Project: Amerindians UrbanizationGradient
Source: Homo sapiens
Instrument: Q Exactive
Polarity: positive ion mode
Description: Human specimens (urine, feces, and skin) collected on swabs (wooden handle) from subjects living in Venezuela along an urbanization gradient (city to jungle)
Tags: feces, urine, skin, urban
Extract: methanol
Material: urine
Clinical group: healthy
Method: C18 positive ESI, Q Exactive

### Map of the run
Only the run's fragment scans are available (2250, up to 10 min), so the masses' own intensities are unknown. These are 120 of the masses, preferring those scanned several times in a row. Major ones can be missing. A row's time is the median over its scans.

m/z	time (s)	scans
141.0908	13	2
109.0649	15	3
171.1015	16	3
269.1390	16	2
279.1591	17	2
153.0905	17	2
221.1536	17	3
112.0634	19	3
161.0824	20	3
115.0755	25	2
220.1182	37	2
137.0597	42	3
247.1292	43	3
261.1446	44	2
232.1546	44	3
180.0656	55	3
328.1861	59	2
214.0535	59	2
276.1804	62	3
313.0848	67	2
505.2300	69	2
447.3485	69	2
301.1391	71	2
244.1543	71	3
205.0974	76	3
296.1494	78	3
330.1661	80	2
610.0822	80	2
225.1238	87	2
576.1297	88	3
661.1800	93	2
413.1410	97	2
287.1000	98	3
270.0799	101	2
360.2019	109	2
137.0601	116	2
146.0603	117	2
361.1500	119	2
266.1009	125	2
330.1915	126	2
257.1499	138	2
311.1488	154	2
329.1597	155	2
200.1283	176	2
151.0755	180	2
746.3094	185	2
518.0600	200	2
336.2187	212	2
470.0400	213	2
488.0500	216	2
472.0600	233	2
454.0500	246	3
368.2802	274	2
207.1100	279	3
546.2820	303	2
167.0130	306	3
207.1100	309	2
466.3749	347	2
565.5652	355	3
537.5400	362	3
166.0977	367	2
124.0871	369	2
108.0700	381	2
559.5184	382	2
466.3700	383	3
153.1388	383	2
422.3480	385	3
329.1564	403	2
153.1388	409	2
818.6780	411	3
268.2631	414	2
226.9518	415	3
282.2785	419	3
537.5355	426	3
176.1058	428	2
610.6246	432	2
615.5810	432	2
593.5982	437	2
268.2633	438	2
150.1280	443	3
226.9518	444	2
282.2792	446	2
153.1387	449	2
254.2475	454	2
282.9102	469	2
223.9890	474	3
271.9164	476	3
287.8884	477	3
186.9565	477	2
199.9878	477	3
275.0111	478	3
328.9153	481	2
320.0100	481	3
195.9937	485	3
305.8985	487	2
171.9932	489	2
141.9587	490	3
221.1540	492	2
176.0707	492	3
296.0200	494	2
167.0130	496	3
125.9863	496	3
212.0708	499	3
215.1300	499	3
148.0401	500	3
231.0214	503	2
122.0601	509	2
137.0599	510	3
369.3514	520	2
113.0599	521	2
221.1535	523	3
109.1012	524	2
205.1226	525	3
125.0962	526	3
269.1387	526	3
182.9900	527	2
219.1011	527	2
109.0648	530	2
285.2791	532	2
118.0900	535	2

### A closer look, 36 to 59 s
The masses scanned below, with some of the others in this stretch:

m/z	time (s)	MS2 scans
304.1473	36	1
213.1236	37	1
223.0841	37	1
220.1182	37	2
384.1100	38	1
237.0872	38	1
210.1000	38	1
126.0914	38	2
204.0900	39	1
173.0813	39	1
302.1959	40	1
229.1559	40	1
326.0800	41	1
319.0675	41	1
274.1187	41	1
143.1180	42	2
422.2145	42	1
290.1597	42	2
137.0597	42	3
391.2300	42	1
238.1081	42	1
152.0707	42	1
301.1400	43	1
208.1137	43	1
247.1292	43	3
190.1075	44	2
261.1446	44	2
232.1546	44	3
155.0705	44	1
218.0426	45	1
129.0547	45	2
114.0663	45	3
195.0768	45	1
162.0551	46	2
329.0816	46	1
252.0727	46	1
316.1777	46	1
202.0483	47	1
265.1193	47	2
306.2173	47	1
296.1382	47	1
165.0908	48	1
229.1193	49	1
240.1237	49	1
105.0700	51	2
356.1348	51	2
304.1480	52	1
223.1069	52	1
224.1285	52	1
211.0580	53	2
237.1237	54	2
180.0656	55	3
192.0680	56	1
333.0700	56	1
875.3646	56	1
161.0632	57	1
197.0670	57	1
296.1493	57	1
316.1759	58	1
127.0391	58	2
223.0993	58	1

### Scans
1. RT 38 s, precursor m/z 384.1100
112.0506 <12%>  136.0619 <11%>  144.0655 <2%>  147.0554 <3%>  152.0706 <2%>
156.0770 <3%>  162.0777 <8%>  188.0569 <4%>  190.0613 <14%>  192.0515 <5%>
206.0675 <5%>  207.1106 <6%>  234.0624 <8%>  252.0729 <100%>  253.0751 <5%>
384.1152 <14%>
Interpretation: By mass alone: 162.0777 C7H8N5+, 112.0506 C4H6N3O+.

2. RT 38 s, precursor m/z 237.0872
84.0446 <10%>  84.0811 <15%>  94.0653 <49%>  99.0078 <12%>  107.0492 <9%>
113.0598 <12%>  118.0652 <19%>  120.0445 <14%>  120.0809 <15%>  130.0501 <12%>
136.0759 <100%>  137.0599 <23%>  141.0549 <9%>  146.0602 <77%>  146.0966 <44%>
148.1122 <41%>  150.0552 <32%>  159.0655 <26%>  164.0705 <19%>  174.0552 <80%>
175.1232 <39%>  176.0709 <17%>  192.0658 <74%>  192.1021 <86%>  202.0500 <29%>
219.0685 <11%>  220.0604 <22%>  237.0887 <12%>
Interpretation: Mass differences fit NH3 to 220.0604, H2O + NH3 to 202.0500, CH3NO to 192.0658. Likely Formylkynurenine, NC(CC(=O)c1ccccc1NC=O)C(=O)O (C11H12N2O4, [M+H]+). Class: Organooxygen compounds.
Possible structures for C11H12N2O4 [M+H]+ (probability): Formylkynurenine, NC(CC(=O)c1ccccc1NC=O)C(=O)O: 0.86; not listed: 0.14

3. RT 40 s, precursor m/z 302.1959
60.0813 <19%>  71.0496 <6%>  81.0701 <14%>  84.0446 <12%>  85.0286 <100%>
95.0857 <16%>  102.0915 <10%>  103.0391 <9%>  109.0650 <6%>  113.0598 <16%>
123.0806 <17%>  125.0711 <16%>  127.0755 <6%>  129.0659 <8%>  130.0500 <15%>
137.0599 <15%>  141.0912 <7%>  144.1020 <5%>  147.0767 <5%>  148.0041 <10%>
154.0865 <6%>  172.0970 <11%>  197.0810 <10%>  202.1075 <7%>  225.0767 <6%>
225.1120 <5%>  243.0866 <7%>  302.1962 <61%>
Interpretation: acylcarnitine; CAR 8:1;O; C15H27NO5; [M+H]+.

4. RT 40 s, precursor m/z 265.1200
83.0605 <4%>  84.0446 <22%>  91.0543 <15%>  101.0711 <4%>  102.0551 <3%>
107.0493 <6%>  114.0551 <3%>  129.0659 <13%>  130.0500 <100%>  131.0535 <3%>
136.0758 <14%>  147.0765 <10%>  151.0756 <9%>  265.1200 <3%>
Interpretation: C13H16N2O4, seen as [M+H]+. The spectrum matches Phenylacetylglutamine, NC(=O)CCC(NC(=O)Cc1ccccc1)C(=O)O (MSI level 2). Compound class: Organic acids and derivatives / Carboxylic acids and derivatives.

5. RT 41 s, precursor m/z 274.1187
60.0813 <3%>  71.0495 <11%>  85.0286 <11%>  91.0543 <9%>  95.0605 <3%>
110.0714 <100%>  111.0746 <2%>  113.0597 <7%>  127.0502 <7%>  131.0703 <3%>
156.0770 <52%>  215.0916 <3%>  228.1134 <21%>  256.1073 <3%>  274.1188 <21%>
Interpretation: Neutral losses: H2O (water) to 256.1073, CH2O2 (formic acid (or H2O + CO)) to 228.1134. Diagnostic: 110.0714 histidine immonium, 91.0543 benzyl/tropylium. [M+H]+ of C14H15N3O3; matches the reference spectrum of O=C(Cc1ccccc1)NC(Cc1cnc[nH]1)C(=O)O.

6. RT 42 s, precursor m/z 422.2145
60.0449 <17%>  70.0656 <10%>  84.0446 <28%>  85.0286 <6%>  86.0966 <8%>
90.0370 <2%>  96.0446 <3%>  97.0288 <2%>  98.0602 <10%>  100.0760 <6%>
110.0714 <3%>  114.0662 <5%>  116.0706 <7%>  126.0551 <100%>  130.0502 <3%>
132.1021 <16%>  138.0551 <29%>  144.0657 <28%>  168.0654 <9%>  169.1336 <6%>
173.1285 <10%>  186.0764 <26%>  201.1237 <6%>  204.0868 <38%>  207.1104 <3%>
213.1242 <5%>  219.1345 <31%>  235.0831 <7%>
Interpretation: Likely formula C17H31N3O9 ([M+H]+, ion C17H32N3O9+).
Possible structures for C17H31N3O9 [M+H]+ (probability): CC(=O)NC1C(OCC(N)C(=O)NC(CC(C)C)C(=O)O)OC(CO)C(O)C1O (in silico): 0.06; CCC(C)C(NC(=O)C(N)COC1OC(CO)C(O)C(O)C1NC(C)=O)C(=O)O (in silico): 0.04; not listed: 0.90

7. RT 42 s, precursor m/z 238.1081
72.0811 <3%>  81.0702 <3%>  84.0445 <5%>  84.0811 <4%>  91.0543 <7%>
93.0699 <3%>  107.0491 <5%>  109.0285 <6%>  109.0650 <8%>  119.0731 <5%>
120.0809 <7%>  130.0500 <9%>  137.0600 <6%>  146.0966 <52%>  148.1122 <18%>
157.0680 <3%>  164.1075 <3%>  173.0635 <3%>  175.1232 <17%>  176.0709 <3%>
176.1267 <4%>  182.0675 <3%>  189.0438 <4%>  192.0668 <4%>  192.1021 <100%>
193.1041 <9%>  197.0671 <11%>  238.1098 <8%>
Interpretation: Likely formula C12H15NO4 ([M+H]+, ion C12H16NO4+). Class: Carboxylic acids and derivatives.

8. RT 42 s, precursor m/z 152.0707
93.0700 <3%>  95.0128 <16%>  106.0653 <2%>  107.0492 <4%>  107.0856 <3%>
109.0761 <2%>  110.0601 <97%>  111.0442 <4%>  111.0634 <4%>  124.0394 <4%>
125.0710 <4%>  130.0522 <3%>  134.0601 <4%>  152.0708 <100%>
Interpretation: Tentative: Acetaminophen (C8H9NO2, [M+H]+), CC(=O)Nc1ccc(O)cc1, or a close isomer. Could also be 2-Acetamidophenol (CC(=O)Nc1ccccc1O). Class: Benzenoids / Phenols.

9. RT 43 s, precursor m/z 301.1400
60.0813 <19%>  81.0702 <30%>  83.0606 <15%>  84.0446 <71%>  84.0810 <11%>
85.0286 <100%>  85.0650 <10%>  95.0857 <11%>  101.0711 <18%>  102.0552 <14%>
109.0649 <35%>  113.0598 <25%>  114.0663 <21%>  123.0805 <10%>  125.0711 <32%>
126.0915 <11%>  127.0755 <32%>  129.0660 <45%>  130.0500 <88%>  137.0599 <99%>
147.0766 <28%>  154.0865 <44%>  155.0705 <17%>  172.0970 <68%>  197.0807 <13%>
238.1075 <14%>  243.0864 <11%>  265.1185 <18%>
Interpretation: Likely formula C13H20N2O6 ([M+H]+, ion C13H21N2O6+). Class: Carboxylic acids and derivatives.

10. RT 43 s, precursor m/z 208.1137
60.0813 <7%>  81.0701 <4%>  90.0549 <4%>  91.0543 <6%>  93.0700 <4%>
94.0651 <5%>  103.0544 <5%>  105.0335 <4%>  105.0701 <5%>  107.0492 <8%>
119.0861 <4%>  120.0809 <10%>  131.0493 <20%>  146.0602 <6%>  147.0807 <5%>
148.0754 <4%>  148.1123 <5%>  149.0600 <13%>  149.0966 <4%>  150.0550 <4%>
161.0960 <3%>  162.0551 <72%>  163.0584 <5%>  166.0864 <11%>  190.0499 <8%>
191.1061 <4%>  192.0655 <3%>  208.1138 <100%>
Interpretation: By mass alone: 148.1123 C10H14N+, 120.0809 C8H10N+, 103.0544 C8H7+, 91.0543 C7H7+, 60.0813 C3H10N+.

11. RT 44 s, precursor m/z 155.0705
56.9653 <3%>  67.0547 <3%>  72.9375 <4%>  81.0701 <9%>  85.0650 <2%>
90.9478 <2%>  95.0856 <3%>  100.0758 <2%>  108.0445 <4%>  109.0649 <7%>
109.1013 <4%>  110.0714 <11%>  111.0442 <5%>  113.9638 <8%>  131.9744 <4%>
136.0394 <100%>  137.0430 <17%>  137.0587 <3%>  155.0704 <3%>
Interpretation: Tentative composition C8H11O3+. May be an in-source fragment. Some main peaks are unassigned, so the spectrum may be mixed.

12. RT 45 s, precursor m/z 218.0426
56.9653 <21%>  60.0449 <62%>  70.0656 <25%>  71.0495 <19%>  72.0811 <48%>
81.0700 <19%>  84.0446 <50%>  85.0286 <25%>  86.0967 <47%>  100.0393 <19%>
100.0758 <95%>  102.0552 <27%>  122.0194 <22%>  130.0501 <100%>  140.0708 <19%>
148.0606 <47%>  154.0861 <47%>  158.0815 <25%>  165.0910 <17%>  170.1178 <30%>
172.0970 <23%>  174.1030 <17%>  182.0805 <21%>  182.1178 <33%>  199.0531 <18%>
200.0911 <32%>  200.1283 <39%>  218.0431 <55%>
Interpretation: Tentative composition C9H9NNaO4+. Another ion of the same compound would help confirm this. Some main peaks are unassigned, so the spectrum may be mixed.

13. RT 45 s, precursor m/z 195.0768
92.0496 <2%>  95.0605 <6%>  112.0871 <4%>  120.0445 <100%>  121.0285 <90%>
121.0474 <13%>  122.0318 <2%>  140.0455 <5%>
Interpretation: Mass differences fit C2H5NO2 to 120.0445. Fragment formulas: 121.0285 C7H5O2+, 120.0445 C7H6NO+, 95.0605 C5H7N2+. Tentatively 4-Aminohippuric acid, Nc1ccc(C(=O)NCC(=O)O)cc1 (C9H10N2O3, [M+H]+).
Possible structures for C9H10N2O3 [M+H]+ (probability): 4-Aminohippuric acid, Nc1ccc(C(=O)NCC(=O)O)cc1: 0.58; not listed: 0.42

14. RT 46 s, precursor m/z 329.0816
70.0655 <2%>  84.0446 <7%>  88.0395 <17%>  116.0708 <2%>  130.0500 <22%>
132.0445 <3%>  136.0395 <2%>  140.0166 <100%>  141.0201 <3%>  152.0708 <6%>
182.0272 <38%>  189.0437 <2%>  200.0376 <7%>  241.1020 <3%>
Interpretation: Likely formula C13H16N2O6S ([M+H]+, ion C13H17N2O6S+). Class: Carboxylic acids and derivatives.
Possible structures for C13H16N2O6S [M+H]+ (probability): CC(=O)Nc1ccc(O)c(S(=O)CC(NC(C)=O)C(=O)O)c1 (in silico): 0.14; not listed: 0.86

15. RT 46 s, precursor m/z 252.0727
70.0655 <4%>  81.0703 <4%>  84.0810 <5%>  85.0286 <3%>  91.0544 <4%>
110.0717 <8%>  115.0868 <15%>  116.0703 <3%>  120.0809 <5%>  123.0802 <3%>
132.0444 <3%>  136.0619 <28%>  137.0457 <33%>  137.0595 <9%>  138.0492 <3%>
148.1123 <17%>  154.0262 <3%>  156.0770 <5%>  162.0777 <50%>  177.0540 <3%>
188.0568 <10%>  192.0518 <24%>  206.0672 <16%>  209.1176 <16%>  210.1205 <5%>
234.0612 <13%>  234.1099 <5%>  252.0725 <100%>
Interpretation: Likely formula C9H9N5O4 ([M+H]+, ion C9H10N5O4+). Class: Carboxylic acids and derivatives.
Possible structures for C9H9N5O4 [M+H]+ (probability): 2-(9H-purin-6-ylamino)butanedioic acid, O=C(O)CC(Nc1ncnc2[nH]cnc12)C(=O)O: 0.45; O=C(O)CC(N=c1ncnc2[nH][nH]cc1-2)C(=O)O (in silico): 0.03; not listed: 0.52

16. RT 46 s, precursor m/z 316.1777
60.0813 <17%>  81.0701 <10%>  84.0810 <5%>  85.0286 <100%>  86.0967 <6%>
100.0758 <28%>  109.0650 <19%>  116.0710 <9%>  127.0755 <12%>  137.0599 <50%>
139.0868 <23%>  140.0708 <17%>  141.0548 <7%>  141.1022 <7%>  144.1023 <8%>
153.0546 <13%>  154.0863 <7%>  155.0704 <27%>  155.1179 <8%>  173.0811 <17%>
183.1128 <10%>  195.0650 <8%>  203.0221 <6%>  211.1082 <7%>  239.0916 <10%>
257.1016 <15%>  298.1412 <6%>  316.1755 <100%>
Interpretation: Tentatively the lipid CAR 8:2;O2 (C15H25NO6, [M+H]+).

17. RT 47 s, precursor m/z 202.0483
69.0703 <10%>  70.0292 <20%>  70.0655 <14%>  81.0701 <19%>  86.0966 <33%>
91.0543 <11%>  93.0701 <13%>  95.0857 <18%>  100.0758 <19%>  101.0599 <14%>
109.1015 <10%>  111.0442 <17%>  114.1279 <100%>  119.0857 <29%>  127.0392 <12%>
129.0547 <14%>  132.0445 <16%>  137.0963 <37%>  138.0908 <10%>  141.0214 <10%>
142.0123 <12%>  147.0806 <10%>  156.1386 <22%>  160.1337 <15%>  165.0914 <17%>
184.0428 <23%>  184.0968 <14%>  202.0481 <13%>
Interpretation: By mass alone: 127.0392 C6H7O3+, 93.0701 C7H9+, 91.0543 C7H7+, 70.0292 C3H4NO+.

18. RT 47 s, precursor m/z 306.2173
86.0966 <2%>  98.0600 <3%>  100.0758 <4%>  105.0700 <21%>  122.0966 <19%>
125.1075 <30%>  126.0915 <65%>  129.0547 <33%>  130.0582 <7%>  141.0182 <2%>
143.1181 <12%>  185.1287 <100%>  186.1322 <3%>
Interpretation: Tentative composition C17H28N3O2+. Another ion of the same compound would help confirm this.

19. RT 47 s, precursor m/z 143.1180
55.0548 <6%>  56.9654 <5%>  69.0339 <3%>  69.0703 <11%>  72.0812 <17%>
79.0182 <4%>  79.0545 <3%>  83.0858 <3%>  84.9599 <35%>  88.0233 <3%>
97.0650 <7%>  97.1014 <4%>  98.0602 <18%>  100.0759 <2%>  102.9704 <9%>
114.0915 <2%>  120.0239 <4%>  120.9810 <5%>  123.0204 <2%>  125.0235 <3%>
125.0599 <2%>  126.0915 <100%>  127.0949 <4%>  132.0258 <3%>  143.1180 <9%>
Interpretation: Mass differences fit NH3 to 126.0915, C2H7N to 98.0602. Peaks explained: 126.0915 C7H12NO+, 98.0602 C5H8NO+, 97.0650 C6H9O+, 72.0812 C4H10N+, 69.0703 C5H9+, 55.0548 C4H7+. Likely formula C7H14N2O ([M+H]+, ion C7H15N2O+).

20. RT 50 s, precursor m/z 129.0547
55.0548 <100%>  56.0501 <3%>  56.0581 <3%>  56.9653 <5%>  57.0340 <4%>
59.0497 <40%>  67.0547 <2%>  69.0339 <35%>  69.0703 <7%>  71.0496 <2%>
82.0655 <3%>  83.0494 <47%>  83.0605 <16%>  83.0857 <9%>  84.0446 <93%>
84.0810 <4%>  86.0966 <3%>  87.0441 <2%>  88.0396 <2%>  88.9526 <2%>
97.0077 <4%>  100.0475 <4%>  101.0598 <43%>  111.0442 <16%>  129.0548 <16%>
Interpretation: Mass differences fit CO to 101.0598, CH2O2 to 83.0494, C2H4O2 to 69.0339, C2H2O3 to 55.0548. Likely formula C6H8O3 ([M+H]+, ion C6H9O3+).

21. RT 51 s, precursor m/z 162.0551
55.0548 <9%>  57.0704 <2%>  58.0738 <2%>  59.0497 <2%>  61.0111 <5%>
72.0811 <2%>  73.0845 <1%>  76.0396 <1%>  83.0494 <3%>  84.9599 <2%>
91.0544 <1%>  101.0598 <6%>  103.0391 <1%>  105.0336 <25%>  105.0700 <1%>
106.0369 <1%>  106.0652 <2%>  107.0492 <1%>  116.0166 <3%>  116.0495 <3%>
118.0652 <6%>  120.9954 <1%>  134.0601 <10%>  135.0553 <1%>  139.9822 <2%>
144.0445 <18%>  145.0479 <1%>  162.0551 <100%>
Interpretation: The ion is C9H8NO2+.

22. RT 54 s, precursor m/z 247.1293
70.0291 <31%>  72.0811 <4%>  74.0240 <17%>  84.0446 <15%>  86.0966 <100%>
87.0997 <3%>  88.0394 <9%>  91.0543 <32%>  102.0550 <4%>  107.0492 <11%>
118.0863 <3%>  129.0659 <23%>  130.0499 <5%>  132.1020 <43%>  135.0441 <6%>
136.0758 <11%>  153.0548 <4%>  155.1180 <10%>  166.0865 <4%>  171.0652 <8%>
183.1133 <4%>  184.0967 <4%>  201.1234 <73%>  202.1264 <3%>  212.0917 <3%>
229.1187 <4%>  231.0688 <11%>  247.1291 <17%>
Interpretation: Fragment formulas: 201.1234 C9H17N2O3+, 132.1020 C6H14NO2+, 91.0543 C7H7+, 86.0966 C5H12N+. Likely formula C10H18N2O5 ([M+H]+, ion C10H19N2O5+).
Possible structures for C10H18N2O5 [M+H]+ (probability): Asp-Ile, CCC(C)C(NC(=O)C(N)CC(=O)O)C(=O)O: 0.07; beta-Asp-Ile, CCC(C)C(NC(=O)CC(N)C(=O)O)C(=O)O: 0.03; beta-Aspartylleucine, CC(C)CC(NC(=O)CC(N)C(=O)O)C(=O)O: 0.03; not listed: 0.87

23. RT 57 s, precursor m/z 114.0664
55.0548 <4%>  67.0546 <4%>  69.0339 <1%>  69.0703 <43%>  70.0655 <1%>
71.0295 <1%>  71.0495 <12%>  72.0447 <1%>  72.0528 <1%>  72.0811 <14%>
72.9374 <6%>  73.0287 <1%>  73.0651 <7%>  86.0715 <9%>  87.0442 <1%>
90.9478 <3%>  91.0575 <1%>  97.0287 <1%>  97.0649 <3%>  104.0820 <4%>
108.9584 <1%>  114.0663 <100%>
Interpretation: Mass differences fit CO to 86.0715. Tentative composition C4H8N3O+. This spectrum alone may not be enough to confirm it.

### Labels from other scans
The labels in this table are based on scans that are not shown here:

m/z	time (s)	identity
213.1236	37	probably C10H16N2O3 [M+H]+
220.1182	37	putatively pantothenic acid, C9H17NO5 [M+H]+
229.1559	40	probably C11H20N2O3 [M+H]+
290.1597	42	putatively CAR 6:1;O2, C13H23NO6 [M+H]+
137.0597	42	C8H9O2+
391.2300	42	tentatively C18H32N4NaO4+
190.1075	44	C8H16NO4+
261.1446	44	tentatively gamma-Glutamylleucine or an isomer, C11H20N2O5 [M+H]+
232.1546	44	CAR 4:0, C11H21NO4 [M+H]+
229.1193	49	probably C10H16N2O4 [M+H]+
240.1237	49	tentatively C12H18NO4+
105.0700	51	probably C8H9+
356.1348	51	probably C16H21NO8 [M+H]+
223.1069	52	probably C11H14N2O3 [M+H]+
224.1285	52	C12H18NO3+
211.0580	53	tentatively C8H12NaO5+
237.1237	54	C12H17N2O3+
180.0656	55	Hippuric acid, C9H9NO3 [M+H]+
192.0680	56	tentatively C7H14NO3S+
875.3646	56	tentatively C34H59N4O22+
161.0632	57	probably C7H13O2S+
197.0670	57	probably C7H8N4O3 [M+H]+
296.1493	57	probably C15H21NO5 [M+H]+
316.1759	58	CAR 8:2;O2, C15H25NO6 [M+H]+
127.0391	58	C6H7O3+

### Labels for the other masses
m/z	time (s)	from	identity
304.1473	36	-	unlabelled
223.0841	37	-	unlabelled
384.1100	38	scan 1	unlabelled
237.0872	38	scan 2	likely Formylkynurenine, C11H12N2O4 [M+H]+
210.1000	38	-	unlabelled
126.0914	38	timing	probably [M+H-NH3]+ of the molecule that gives 143.1180 (C7H14N2O)
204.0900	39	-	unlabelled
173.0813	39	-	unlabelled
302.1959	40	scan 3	CAR 8:1;O, C15H27NO5 [M+H]+
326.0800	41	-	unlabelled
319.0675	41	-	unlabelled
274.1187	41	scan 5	putatively O=C(Cc1ccccc1)NC(Cc1cnc[nH]1)C(=O)O, C14H15N3O3 [M+H]+
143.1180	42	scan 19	probably C7H14N2O [M+H]+
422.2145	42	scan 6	probably C17H31N3O9 [M+H]+
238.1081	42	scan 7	probably C12H15NO4 [M+H]+
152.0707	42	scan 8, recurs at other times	tentatively Acetaminophen or an isomer, C8H9NO2 [M+H]+ (perhaps background, or a peak's tail)
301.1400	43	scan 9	probably C13H20N2O6 [M+H]+
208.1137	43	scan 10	unlabelled
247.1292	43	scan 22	probably C10H18N2O5 [M+H]+
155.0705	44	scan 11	tentatively C8H11O3+ (the spectrum may be mixed)
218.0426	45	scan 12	tentatively C9H9NNaO4+ (the spectrum may be mixed)
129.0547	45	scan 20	probably C6H8O3 [M+H]+
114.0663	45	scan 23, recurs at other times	tentatively C4H8N3O+ (perhaps background, or a peak's tail)
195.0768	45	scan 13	tentatively 4-Aminohippuric acid, C9H10N2O3 [M+H]+
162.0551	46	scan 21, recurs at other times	C9H8NO2+ (perhaps background, or a peak's tail)
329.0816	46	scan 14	probably C13H16N2O6S [M+H]+
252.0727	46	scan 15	probably C9H9N5O4 [M+H]+
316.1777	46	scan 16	tentatively CAR 8:2;O2, C15H25NO6 [M+H]+
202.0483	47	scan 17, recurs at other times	unlabelled (perhaps background, or a peak's tail)
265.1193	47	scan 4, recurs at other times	putatively Phenylacetylglutamine, C13H16N2O4 [M+H]+ (perhaps background, or a peak's tail)
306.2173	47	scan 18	tentatively C17H28N3O2+
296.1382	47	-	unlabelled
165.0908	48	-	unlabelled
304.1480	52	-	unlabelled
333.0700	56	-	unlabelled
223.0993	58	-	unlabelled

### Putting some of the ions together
- At 42 s, 2 masses probably come from one molecule, C7H14N2O: 143.1180 [M+H]+ and 126.0914 [M+H-NH3]+.